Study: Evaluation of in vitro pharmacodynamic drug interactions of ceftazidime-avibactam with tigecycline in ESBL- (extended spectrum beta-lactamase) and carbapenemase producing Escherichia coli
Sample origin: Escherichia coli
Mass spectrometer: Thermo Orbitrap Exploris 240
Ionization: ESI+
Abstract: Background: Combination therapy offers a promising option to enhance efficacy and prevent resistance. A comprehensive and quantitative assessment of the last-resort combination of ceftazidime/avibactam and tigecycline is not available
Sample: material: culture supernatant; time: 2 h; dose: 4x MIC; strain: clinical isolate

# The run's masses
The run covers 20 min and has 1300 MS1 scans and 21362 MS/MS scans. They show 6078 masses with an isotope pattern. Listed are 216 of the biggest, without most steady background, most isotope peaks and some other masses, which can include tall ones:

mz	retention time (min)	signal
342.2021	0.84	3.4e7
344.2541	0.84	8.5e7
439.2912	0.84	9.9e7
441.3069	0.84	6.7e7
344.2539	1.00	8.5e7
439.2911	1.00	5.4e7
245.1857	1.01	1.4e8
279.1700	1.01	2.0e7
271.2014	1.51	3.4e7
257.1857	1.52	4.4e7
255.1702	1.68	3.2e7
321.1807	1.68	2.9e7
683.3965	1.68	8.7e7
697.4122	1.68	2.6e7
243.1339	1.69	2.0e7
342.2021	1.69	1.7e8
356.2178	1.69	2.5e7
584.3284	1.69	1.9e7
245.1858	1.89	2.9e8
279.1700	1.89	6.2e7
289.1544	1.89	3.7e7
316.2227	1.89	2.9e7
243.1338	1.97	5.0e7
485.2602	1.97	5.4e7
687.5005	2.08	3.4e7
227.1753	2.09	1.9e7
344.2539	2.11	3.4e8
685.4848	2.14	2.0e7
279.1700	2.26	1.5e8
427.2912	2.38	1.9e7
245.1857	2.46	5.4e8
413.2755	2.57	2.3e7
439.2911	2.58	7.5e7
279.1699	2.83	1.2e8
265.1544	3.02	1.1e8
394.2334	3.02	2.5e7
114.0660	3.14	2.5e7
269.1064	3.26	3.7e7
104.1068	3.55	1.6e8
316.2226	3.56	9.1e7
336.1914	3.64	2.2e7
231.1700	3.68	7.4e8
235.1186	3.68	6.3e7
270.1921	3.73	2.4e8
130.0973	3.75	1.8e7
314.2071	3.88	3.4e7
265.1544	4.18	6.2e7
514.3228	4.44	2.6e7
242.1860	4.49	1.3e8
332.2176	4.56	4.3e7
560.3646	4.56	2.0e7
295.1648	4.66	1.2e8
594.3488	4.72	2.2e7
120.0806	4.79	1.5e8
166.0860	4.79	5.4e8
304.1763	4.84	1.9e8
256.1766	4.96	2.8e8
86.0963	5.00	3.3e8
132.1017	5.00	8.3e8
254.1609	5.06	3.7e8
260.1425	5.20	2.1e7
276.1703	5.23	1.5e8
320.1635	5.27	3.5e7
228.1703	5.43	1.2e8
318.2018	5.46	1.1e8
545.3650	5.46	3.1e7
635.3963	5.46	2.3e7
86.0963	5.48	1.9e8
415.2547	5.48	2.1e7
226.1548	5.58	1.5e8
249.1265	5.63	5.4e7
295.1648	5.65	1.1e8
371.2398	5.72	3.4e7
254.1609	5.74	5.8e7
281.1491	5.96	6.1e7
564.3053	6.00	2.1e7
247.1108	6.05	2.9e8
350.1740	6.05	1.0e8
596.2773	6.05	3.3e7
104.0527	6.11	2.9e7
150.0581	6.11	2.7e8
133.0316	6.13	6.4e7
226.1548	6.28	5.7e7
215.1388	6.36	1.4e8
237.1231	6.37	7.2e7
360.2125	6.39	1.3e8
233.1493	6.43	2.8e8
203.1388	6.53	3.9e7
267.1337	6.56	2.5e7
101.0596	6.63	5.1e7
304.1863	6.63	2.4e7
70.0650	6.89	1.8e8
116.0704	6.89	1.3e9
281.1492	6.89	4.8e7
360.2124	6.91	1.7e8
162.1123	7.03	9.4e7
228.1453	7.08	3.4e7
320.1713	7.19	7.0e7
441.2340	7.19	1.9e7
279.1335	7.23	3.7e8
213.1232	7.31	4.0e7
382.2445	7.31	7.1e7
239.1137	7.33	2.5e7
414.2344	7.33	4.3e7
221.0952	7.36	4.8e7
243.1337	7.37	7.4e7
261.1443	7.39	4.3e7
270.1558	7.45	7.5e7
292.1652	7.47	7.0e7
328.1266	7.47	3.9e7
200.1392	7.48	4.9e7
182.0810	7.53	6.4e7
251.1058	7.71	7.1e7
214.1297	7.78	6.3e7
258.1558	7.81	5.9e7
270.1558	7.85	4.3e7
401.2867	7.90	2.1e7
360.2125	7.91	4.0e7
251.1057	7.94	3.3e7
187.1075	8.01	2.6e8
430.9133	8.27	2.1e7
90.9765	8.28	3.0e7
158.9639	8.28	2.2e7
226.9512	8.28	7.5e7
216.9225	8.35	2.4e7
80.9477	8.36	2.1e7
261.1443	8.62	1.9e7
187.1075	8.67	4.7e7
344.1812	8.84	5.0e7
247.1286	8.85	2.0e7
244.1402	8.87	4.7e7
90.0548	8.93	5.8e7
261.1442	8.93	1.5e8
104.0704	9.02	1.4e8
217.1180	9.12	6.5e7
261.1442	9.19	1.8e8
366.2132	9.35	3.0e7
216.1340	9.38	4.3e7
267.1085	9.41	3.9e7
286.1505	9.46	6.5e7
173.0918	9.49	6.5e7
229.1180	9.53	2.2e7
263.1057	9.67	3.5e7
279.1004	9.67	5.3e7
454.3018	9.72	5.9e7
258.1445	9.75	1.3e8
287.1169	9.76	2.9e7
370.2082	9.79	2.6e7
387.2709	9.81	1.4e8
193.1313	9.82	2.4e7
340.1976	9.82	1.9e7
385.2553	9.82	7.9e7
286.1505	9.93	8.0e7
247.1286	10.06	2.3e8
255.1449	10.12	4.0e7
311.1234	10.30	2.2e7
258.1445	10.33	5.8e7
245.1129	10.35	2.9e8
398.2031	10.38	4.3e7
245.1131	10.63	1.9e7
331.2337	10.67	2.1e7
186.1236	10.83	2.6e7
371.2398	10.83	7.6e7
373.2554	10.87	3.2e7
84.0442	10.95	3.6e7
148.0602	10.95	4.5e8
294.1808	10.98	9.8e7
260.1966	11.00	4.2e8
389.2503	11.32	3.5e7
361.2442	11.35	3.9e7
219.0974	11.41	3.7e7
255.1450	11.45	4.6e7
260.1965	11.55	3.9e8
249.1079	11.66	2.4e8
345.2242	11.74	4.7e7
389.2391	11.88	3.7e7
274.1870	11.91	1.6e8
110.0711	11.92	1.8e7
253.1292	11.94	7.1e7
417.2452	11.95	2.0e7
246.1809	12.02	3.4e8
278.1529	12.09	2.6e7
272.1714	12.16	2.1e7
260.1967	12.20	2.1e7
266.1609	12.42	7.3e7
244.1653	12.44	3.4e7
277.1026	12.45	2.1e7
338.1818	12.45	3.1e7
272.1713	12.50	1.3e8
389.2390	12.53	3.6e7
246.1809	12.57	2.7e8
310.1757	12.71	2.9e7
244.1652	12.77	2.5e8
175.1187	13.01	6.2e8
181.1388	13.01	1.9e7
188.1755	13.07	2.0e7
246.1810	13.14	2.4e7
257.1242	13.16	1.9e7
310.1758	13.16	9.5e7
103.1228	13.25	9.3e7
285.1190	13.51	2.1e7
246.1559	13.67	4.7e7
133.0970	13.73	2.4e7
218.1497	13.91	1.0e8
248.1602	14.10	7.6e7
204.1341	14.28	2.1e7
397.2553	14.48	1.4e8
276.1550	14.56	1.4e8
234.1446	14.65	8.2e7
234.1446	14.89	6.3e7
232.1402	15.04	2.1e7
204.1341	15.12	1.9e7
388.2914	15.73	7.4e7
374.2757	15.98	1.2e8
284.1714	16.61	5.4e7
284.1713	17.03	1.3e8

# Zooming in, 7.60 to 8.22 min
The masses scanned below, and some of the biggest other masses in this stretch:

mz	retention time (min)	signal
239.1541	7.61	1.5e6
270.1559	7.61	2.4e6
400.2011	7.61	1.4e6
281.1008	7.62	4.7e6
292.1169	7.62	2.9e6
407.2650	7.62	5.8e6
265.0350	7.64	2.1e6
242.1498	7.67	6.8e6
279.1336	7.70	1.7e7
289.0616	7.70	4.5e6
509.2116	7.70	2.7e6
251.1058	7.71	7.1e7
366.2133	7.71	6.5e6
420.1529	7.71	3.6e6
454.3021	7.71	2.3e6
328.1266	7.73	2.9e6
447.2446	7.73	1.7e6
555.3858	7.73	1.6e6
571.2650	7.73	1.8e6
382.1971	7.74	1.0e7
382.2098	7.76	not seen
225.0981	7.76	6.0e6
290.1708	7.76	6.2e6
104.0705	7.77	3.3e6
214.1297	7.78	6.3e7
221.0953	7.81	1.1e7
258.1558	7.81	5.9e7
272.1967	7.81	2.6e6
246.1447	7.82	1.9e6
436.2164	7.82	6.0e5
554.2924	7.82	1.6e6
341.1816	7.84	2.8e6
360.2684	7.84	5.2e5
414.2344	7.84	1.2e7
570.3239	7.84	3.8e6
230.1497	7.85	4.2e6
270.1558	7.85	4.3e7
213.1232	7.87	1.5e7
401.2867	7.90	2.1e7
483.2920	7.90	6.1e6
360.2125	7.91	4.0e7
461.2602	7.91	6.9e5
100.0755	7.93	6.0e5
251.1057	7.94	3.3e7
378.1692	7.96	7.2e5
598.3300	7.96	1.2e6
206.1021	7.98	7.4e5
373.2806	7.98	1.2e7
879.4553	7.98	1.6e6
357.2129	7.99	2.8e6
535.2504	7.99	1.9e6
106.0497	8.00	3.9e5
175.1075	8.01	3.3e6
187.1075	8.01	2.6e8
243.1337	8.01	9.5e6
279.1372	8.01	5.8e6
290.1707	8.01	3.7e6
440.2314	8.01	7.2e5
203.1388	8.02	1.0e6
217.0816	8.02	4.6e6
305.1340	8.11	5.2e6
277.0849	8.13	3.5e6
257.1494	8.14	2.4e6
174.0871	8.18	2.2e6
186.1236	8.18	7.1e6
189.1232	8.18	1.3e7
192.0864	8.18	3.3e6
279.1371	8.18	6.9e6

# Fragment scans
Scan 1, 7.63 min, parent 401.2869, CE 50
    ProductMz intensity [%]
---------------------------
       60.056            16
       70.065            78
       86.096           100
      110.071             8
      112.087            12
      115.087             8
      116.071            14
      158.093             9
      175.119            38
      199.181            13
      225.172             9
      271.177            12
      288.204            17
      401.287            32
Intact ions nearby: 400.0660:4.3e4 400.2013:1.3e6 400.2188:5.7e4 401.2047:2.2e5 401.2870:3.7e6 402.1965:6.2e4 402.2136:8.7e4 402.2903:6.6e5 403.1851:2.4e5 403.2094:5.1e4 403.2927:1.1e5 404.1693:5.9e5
Fragments: 86.096 C5H12N+, 70.065 C4H8N+. Tentatively Arg-Ile-Ile, CCC(C)C(NC(=O)C(NC(=O)C(N)CCCN=C(N)N)C(C)CC)C(=O)O or a related isomer (C18H36N6O4, [M+H]+). (p = 0.52). Likely class: Polypeptides.
Candidates for C18H36N6O4 [M+H]+, with the chance of each: Arg-Ile-Ile, CCC(C)C(NC(=O)C(NC(=O)C(N)CCCN=C(N)N)C(C)CC)C(=O)O, p=0.10 | Arg-Leu-Leu, CC(C)CC(NC(=O)C(CC(C)C)NC(=O)C(N)CCCN=C(N)N)C(=O)O, p=0.05 | Arg-Leu-Ile, CCC(C)C(NC(=O)C(CC(C)C)NC(=O)C(N)CCCN=C(N)N)C(=O)O, p=0.04 | none of these, p=0.81

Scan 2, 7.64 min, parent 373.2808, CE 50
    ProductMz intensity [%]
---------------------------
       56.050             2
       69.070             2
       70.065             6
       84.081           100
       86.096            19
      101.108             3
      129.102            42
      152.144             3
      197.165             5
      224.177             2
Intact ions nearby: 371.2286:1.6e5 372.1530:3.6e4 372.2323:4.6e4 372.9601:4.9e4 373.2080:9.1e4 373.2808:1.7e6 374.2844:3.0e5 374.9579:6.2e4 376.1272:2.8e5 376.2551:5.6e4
Fragments: 129.102 C6H13N2O+, 86.096 C5H12N+, 84.081 C5H10N+. Tentatively Leu-Lys-Leu, CC(C)CC(N)C(=O)NC(CCCCN)C(=O)NC(CC(C)C)C(=O)O or a related isomer (C18H36N4O4, [M+H]+). (p = 0.53)

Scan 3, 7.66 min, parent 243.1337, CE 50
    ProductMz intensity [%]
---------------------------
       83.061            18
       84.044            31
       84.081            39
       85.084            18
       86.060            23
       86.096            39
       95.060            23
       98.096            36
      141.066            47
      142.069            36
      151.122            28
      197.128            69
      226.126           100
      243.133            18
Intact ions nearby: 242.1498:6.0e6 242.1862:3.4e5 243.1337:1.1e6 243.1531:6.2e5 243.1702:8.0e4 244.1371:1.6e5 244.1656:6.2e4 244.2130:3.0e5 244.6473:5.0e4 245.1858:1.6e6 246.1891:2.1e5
Losses from the precursor: CH2O2 to 197.128. Fragments: 197.128 C10H17N2O2+, 141.066 C6H9N2O2+, 86.096 C5H12N+, 84.081 C5H10N+. C11H19N2O4+; most likely C11H18N2O4 as [M+H]+. No structure assigned. (p = 0.93) Likely class: Carboxylic acids and derivatives.

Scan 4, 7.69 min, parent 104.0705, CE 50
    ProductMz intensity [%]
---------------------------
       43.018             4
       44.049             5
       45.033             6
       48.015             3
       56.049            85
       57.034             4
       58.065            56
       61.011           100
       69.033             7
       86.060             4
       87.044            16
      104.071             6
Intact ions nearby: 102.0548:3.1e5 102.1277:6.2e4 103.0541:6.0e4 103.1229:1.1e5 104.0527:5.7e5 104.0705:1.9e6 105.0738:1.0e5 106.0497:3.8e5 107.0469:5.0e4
Losses from the precursor: NH3 to 87.044, CH2O2 to 58.065. Fragments: 87.044 C4H7O2+, 58.065 C3H8N+, 56.049 C3H6N+. C4H10NO2+; most likely C4H9NO2 as [M+H]+. No structure assigned. (p = 0.85).
Candidates for C4H9NO2 [M+H]+, with the chance of each: (3-aminooxetan-3-yl)methanol, NC1(CO)COC1, p=0.11 | none of these, p=0.89

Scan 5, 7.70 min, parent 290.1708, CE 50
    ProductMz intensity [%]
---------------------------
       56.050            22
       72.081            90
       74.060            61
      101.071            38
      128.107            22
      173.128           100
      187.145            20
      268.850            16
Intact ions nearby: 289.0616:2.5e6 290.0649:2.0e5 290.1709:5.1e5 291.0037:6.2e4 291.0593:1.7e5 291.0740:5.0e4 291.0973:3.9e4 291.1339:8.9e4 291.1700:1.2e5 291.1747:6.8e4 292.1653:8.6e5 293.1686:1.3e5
Assigned ions: 173.128 C8H17N2O2+, 128.107 C7H14NO+, 101.071 C4H9N2O+, 74.060 C3H8NO+, 72.081 C4H10N+, 56.050 C3H6N+. Tentatively Thr-Val-Ala, CC(NC(=O)C(NC(=O)C(N)C(C)O)C(C)C)C(=O)O or a related isomer (C12H23N3O5, [M+H]+). (p = 0.60)

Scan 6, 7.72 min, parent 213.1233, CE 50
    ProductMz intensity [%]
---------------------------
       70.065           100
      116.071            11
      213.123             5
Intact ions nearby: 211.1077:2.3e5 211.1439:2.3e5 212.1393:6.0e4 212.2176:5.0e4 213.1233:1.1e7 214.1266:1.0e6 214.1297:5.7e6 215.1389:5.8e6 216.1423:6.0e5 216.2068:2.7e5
Assigned product ions: 116.071 C5H10NO2+, 70.065 C4H8N+. Tentatively Pro-Pro, O=C(O)C1CCCN1C(=O)C1CCCN1 or a related isomer (C10H16N2O3, [M+H]+). (p = 0.60)

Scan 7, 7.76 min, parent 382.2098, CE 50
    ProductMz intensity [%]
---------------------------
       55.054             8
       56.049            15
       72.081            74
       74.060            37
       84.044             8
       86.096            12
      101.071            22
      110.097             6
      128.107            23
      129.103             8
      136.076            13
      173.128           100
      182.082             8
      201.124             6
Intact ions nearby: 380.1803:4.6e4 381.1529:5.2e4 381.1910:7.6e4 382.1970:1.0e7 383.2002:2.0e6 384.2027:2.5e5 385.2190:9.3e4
Fragments with one fitting formula: 173.128 C8H17N2O2+, 128.107 C7H14NO+, 101.071 C4H9N2O+, 74.060 C3H8NO+, 72.081 C4H10N+. No confident formula. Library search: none.

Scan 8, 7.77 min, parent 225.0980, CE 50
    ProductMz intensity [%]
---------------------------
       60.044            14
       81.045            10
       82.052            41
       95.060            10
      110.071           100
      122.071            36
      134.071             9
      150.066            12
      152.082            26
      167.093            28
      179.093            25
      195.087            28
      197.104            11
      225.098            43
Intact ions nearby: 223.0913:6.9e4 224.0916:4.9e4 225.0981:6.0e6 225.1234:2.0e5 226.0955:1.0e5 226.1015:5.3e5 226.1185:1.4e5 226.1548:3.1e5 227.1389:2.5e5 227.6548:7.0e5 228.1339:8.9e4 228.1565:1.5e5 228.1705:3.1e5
Assigned ions: 195.087 C8H11N4O2+, 167.093 C7H11N4O+, 122.071 C6H8N3+, 110.071 C5H8N3+. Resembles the [M+H]+ spectrum of Ser-His (NC(CO)C(=O)NC(Cc1cnc[nH]1)C(=O)O, m/z 243.1088); the precursor differs by -H2O. Ion formula C9H13N4O3+. The link is tentative.

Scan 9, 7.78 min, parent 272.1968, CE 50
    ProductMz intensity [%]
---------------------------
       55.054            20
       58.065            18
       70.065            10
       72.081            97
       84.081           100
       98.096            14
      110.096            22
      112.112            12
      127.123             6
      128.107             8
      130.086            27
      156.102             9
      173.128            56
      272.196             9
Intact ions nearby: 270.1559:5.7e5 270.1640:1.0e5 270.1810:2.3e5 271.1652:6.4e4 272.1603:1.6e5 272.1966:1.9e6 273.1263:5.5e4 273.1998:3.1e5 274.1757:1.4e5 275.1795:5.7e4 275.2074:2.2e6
Peaks explained: 173.128 C8H17N2O2+, 130.086 C6H12NO2+, 84.081 C5H10N+, 72.081 C4H10N+. C13H26N3O3+; most likely C13H25N3O3 as [M+H]+. No structure assigned. (p = 0.87) Likely class: Carboxylic acids and derivatives.

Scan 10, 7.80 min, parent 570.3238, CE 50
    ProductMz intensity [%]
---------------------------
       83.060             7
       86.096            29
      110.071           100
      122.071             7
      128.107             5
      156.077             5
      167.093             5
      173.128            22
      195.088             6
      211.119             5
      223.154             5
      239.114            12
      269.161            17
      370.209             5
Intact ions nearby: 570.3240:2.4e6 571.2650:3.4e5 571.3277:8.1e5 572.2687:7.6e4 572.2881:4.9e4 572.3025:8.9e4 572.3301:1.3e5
Assigned product ions: 173.128 C8H17N2O2+, 110.071 C5H8N3+, 86.096 C5H12N+. C25H44N7O8+; most likely C25H43N7O8 as [M+H]+. No structure assigned. (p = 1.00) Likely class: Carboxylic acids and derivatives.

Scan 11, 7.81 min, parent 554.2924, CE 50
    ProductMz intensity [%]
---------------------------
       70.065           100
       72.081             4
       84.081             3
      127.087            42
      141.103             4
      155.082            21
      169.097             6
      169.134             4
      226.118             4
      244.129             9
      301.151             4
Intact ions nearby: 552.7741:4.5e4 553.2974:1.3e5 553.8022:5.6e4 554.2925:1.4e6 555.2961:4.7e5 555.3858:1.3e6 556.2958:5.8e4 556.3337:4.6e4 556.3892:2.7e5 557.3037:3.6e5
Assigned ions: 155.082 C7H11N2O2+, 127.087 C6H11N2O+, 70.065 C4H8N+. C24H40N7O8+; most likely C24H39N7O8 as [M+H]+. No structure assigned. (p = 0.94). Likely class: Polypeptides.
Candidates for C24H39N7O8 [M+H]+, with the chance of each: CC(NC(=O)C1CCCN1C(=O)CNC(=O)C(NC(=O)C1CCCN1C(=O)CN)C(C)C)C(=O)NCC(=O)O (in silico), p=0.13 | none of these, p=0.87

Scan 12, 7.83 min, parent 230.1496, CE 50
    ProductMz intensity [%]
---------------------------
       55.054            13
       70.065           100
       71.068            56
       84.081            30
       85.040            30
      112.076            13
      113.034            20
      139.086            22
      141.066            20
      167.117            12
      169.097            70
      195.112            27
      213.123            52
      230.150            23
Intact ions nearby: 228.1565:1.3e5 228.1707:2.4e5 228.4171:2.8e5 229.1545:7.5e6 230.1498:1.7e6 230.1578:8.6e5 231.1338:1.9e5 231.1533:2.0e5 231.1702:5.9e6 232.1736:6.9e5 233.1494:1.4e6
Appears at about the same time as scan 6, and the two masses fit one molecule, C10H16N2O3, as [M+H]+ there and [M+NH4]+ here. So this ion is probably C10H20N3O3+.

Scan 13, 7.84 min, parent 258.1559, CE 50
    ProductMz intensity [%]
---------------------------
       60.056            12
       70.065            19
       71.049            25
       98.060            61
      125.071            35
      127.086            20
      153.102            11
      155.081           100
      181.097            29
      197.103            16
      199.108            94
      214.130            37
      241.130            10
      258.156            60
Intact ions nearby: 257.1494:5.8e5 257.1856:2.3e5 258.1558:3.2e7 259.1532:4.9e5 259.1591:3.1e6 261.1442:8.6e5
Assigned ions: 214.130 C8H16N5O2+, 199.108 C9H15N2O3+, 181.097 C9H13N2O2+, 155.081 C7H11N2O2+, 125.071 C6H9N2O+, 98.060 C5H8NO+. C10H20N5O3+; most likely C10H19N5O3 as [M+H]+. No structure assigned. (p = 0.98).
Candidates for C10H19N5O3 [M+H]+, with the chance of each: CC(O)C1NC(=O)C(CCCNC(=N)N)NC1=O (in silico), p=0.22 | none of these, p=0.78

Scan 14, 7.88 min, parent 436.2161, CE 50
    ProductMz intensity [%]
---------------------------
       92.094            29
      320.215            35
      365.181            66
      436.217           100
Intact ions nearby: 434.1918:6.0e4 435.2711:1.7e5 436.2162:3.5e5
Tentatively CC(N)C(=O)NC(C(=O)NCC(=O)N1CCCC1C(=O)NC(C)C(=O)O)C(C)C or a related isomer (C18H31N5O6, [M+Na]+). This ion alone may not settle the call. (p = 0.51)

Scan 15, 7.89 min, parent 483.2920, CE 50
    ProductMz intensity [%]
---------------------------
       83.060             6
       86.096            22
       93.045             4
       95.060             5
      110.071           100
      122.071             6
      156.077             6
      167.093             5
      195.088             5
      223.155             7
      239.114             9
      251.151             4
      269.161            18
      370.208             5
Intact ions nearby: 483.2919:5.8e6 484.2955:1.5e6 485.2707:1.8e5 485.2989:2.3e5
Peaks explained: 269.161 C12H21N4O3+, 239.114 C10H15N4O3+, 223.155 C11H19N4O+, 110.071 C5H8N3+, 86.096 C5H12N+, 83.060 C4H7N2+. C22H39N6O6+; most likely C22H38N6O6 as [M+H]+. No structure assigned. (p = 1.00) Likely class: Polypeptides.

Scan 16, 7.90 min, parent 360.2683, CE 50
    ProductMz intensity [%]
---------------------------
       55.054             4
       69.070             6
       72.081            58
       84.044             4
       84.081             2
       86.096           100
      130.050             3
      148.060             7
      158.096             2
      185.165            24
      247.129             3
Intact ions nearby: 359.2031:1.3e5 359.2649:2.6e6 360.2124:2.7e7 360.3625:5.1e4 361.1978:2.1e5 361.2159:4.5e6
C17H35N4O4+; most likely C17H34N4O4 as [M+H]+. No structure assigned. What was isolated is the M+1 isotope of that ion. (p = 0.93) The spectrum may be mixed.

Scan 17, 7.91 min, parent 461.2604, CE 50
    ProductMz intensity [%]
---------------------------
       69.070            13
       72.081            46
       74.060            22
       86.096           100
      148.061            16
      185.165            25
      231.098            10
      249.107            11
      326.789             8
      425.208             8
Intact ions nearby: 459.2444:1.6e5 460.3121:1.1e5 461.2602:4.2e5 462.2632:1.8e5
Assigned product ions: 185.165 C10H21N2O+, 86.096 C5H12N+, 72.081 C4H10N+. C20H37N4O8+; most likely C20H36N4O8 as [M+H]+. No structure assigned. (p = 0.98) Likely class: Polypeptides.

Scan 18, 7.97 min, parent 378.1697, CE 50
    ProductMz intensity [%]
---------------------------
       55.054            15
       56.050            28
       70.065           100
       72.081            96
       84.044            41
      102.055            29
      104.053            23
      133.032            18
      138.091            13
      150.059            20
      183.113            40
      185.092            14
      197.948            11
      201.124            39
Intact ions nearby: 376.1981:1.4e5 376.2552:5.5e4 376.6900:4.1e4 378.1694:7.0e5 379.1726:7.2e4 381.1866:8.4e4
Fragments: 72.081 C4H10N+, 70.065 C4H8N+. C15H28N3O6S+; most likely C15H27N3O6S as [M+H]+. No structure assigned. (p = 1.00).
Candidates for C15H27N3O6S [M+H]+, with the chance of each: Glu-Val-Met, CSCCC(NC(=O)C(NC(=O)C(N)CCC(=O)O)C(C)C)C(=O)O, p=0.54 | none of these, p=0.46

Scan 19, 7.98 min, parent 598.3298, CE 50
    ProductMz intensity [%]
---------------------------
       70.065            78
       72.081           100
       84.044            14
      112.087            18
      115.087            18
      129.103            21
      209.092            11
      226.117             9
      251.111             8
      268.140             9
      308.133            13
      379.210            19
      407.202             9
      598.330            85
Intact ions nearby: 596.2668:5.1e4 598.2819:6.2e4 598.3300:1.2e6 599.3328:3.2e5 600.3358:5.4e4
Assigned product ions: 72.081 C4H10N+, 70.065 C4H8N+. C25H44N9O8+; most likely C25H43N9O8 as [M+H]+. No structure assigned. (p = 0.97). Likely class: Polypeptides.
Candidates for C25H43N9O8 [M+H]+, with the chance of each: CC(C)C(NC(=O)CNC(=O)C(CCCNC(=N)N)NC(=O)C1CCC(=O)N1)C(=O)NC(C(=O)NCC(=O)O)C(C)C (in silico), p=0.22 | none of these, p=0.78

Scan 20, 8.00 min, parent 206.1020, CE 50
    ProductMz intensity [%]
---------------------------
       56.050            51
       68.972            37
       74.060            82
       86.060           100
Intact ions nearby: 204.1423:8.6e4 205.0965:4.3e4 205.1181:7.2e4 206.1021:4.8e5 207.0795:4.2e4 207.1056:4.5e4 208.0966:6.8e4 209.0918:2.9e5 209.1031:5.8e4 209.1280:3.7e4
Peaks explained: 86.060 C4H8NO+, 74.060 C3H8NO+. Ion formula C8H16NO5+; adduct and structure open. (p = 0.99)

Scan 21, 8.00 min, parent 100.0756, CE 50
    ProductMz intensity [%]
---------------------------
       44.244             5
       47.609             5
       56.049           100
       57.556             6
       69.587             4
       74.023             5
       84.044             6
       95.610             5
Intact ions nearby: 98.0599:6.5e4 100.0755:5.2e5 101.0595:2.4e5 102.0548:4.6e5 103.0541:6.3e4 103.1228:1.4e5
Fragment formulas: 84.044 C4H6NO+, 56.049 C3H6N+. Ion formula C5H10NO+; adduct and structure open. May be an in-source fragment. (p = 0.99)

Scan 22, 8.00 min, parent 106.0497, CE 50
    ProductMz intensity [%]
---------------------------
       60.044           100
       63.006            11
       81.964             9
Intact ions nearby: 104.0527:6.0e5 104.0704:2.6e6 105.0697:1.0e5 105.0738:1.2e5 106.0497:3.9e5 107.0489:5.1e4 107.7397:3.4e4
Ion formula C3H8NO3+; adduct and structure open. (p = 1.00) Likely class: Carboxylic acids and derivatives. May be an in-source fragment.

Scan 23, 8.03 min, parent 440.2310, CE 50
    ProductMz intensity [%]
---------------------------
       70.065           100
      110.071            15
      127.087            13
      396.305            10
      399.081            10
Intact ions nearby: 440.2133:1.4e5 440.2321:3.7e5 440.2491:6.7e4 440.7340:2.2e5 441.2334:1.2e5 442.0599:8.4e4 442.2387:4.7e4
Fragments with one fitting formula: 127.087 C6H11N2O+, 110.071 C5H8N3+, 70.065 C4H8N+. Possible markers: 70.065 (proline immonium). No confident formula. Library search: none.

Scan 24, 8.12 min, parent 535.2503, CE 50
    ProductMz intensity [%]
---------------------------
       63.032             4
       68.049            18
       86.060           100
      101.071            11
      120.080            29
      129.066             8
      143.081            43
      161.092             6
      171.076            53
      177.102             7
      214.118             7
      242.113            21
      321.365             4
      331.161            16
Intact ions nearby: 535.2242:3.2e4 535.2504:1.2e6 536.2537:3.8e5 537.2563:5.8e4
Fragments: 242.113 C10H16N3O4+, 171.076 C7H11N2O3+, 143.081 C6H11N2O2+, 120.080 C8H10N+, 86.060 C4H8NO+, 68.049 C4H6N+. C24H35N6O8+; most likely C24H34N6O8 as [M+H]+. No structure assigned. (p = 0.96).
Candidates for C24H34N6O8 [M+H]+, with the chance of each: CC(NC(=O)C(C)NC(=O)CNC(=O)C1CC(O)CN1C(=O)C(Cc1ccccc1)NC(=O)CN)C(=O)O (in silico), p=0.19 | none of these, p=0.81

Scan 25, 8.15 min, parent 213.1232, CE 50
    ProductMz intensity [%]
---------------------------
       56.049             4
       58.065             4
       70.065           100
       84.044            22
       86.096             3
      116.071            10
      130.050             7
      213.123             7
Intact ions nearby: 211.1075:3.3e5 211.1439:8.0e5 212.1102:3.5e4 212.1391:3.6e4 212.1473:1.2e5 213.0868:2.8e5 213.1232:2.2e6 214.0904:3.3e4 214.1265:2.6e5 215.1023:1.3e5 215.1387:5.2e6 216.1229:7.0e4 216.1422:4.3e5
Fragment formulas: 116.071 C5H10NO2+, 84.044 C4H6NO+, 70.065 C4H8N+. Tentatively Pro-Pro, O=C(O)C1CCCN1C(=O)C1CCCN1 or a related isomer (C10H16N2O3, [M+H]+). (p = 0.67) Likely class: Carboxylic acids and derivatives.

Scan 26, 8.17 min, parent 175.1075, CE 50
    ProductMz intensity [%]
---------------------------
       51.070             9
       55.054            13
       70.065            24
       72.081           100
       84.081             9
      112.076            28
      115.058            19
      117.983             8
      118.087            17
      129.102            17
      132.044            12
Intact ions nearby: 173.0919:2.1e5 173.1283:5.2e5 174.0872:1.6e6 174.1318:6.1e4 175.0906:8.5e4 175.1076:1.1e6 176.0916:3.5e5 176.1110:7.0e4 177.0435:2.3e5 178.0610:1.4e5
Losses from the precursor: CH2O2 to 129.102. Fragments: 129.102 C6H13N2O+, 118.087 C5H12NO2+, 112.076 C6H10NO+, 72.081 C4H10N+, 70.065 C4H8N+, 55.054 C4H7+. Tentatively Gly-Val, CC(C)C(NC(=O)CN)C(=O)O or a related isomer (C7H14N2O3, [M+H]+). (p = 0.55)

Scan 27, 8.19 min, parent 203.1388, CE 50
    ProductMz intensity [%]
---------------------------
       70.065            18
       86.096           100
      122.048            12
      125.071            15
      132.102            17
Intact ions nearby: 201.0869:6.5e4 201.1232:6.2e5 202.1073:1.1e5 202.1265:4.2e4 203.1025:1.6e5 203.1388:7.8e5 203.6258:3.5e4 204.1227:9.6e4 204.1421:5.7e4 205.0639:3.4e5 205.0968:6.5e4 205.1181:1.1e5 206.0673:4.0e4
Assigned ions: 132.102 C6H14NO2+, 86.096 C5H12N+, 70.065 C4H8N+. C9H19N2O3+; most likely C9H18N2O3 as [M+H]+. No structure assigned. (p = 0.81). Likely class: Carboxylic acids and derivatives.
Candidates for C9H18N2O3 [M+H]+, with the chance of each: Ala-Ile, CCC(C)C(NC(=O)C(C)N)C(=O)O, p=0.29 | Ala-Leu, CC(C)CC(NC(=O)C(C)N)C(=O)O, p=0.04 | none of these, p=0.67

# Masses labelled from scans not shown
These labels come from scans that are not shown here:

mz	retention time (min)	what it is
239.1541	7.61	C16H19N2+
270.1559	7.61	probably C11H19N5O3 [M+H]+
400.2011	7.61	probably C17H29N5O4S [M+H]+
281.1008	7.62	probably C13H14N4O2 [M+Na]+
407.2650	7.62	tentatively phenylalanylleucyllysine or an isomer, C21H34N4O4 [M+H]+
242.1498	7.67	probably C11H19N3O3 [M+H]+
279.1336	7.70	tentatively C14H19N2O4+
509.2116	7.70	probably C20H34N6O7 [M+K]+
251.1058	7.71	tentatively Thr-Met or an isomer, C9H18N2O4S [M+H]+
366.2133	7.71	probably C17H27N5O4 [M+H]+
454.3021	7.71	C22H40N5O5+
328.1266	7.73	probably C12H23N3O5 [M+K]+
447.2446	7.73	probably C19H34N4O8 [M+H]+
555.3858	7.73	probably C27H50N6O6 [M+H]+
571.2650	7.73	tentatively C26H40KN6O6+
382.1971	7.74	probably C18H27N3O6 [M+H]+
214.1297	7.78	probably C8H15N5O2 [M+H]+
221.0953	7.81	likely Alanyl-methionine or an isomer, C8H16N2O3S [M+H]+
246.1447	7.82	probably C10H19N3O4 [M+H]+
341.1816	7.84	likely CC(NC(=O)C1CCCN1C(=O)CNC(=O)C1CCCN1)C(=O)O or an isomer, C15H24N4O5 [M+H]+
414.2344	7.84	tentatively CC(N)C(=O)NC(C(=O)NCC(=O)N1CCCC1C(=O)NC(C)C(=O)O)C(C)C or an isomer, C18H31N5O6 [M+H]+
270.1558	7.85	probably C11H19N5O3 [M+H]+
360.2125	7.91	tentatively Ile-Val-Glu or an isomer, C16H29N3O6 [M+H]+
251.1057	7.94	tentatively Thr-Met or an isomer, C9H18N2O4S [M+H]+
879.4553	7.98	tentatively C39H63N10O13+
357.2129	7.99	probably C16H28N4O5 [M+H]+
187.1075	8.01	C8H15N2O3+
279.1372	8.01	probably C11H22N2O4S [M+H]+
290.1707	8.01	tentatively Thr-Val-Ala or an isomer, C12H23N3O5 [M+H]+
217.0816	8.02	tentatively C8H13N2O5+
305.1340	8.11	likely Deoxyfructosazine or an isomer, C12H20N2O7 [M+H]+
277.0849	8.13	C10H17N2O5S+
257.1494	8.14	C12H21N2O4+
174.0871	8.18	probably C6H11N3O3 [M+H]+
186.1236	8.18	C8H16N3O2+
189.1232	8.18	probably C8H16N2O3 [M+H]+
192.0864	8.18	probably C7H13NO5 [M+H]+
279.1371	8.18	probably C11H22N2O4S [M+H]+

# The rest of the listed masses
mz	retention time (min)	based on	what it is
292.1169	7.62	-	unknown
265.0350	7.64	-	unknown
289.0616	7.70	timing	probably [M+K]+ of the molecule that gives 251.1058 (tentatively Thr-Met or an isomer)
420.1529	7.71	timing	probably [M+K]+ of the molecule that gives 382.1971 (C18H27N3O6)
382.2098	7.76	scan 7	unknown
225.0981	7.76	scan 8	C9H13N4O3+
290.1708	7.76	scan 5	tentatively Thr-Val-Ala or an isomer, C12H23N3O5 [M+H]+
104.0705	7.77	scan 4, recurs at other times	probably C4H9NO2 [M+H]+ (perhaps background, or a peak's tail)
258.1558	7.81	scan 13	probably C10H19N5O3 [M+H]+
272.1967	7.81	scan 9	probably C13H25N3O3 [M+H]+
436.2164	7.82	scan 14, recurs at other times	tentatively CC(N)C(=O)NC(C(=O)NCC(=O)N1CCCC1C(=O)NC(C)C(=O)O)C(C)C or an isomer, C18H31N5O6 [M+Na]+ (perhaps background, or a peak's tail)
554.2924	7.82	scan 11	probably C24H39N7O8 [M+H]+
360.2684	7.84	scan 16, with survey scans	probably an isotope peak of 359.2650
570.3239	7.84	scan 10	probably C25H43N7O8 [M+H]+
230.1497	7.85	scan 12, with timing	probably [M+NH4]+ of the molecule that gives 213.1232 (tentatively Pro-Pro or an isomer)
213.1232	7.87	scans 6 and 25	tentatively Pro-Pro or an isomer, C10H16N2O3 [M+H]+
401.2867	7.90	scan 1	tentatively Arg-Ile-Ile or an isomer, C18H36N6O4 [M+H]+
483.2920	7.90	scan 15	probably C22H38N6O6 [M+H]+
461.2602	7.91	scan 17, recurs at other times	probably C20H36N4O8 [M+H]+ (perhaps background, or a peak's tail)
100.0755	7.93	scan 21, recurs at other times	C5H10NO+ (perhaps background, or a peak's tail)
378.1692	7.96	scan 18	probably C15H27N3O6S [M+H]+
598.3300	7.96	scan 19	probably C25H43N9O8 [M+H]+
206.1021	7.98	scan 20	C8H16NO5+
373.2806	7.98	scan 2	tentatively Leu-Lys-Leu or an isomer, C18H36N4O4 [M+H]+
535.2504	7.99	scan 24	probably C24H34N6O8 [M+H]+
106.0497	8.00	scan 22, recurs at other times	C3H8NO3+ (perhaps background, or a peak's tail)
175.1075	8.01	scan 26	tentatively Gly-Val or an isomer, C7H14N2O3 [M+H]+
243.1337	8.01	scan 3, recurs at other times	probably C11H18N2O4 [M+H]+ (perhaps background, or a peak's tail)
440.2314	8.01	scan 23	unknown
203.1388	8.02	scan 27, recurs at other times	probably C9H18N2O3 [M+H]+ (perhaps background, or a peak's tail)

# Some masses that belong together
- At 7.71 min, 2 masses probably come from one molecule, tentatively Thr-Met or an isomer (C9H18N2O4S): 251.1058 [M+H]+ and 289.0616 [M+K]+.
- At 7.74 min, 2 masses probably come from one molecule, C18H27N3O6: 382.1971 [M+H]+ and 420.1529 [M+K]+.
- At 7.87 min, 2 masses probably come from one molecule, tentatively Pro-Pro or an isomer (C10H16N2O3): 213.1232 [M+H]+ and 230.1497 [M+NH4]+.